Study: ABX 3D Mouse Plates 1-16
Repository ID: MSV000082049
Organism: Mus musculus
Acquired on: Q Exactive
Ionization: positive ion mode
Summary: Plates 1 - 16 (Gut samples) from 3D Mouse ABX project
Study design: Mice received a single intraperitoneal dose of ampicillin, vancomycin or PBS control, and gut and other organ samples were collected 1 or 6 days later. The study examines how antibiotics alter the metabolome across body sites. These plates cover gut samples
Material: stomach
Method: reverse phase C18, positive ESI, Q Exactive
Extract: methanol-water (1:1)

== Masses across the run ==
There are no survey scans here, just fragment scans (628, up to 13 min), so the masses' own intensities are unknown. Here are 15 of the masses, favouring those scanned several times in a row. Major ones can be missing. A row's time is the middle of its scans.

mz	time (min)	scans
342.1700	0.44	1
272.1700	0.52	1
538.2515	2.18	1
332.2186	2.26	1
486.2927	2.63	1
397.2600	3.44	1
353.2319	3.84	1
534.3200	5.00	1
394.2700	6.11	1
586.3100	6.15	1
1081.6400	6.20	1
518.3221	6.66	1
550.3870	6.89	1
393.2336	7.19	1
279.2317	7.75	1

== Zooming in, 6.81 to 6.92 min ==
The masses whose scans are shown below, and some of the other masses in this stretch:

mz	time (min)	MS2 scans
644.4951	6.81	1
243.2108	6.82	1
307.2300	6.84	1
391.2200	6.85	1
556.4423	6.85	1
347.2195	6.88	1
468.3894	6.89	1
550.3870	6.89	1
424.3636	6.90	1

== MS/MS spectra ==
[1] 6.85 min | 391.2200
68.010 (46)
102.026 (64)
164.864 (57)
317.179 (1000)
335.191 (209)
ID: Ion formula probably C19H32N2NaO5+. Some main peaks are unassigned, so the spectrum may be mixed.

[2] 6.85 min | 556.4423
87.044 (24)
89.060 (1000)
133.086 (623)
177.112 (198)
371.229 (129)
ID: Likely Octaethylene glycol monododecyl ether, CCCCCCCCCCCCOCCOCCOCCOCCOCCOCCOCCOCCO or a close isomer (C28H58O9, [M+NH4]+). Confidence 0.75. Likely class: Organooxygen compounds.
Assigned peaks: 89.060: C4H9O2+; 133.086: C6H13O3+; 177.112: C8H17O4+; 371.229: C16H35O9+

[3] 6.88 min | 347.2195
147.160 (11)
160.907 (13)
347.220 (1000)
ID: Ion formula probably C19H32NaO4+. A better scan would help confirm this.

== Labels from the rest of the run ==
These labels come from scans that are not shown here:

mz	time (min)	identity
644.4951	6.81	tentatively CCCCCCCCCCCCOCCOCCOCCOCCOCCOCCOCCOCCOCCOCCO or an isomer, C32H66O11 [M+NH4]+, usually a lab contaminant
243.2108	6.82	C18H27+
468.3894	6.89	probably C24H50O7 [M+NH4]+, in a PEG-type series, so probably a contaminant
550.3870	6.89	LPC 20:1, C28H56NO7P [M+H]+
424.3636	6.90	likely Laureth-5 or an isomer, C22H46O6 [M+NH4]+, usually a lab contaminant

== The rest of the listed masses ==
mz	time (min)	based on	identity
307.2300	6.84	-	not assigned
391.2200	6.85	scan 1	tentatively C19H32N2NaO5+ (the spectrum may be mixed)
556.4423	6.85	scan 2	likely Octaethylene glycol monododecyl ether or an isomer, C28H58O9 [M+NH4]+, usually a lab contaminant
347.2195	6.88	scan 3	tentatively C19H32NaO4+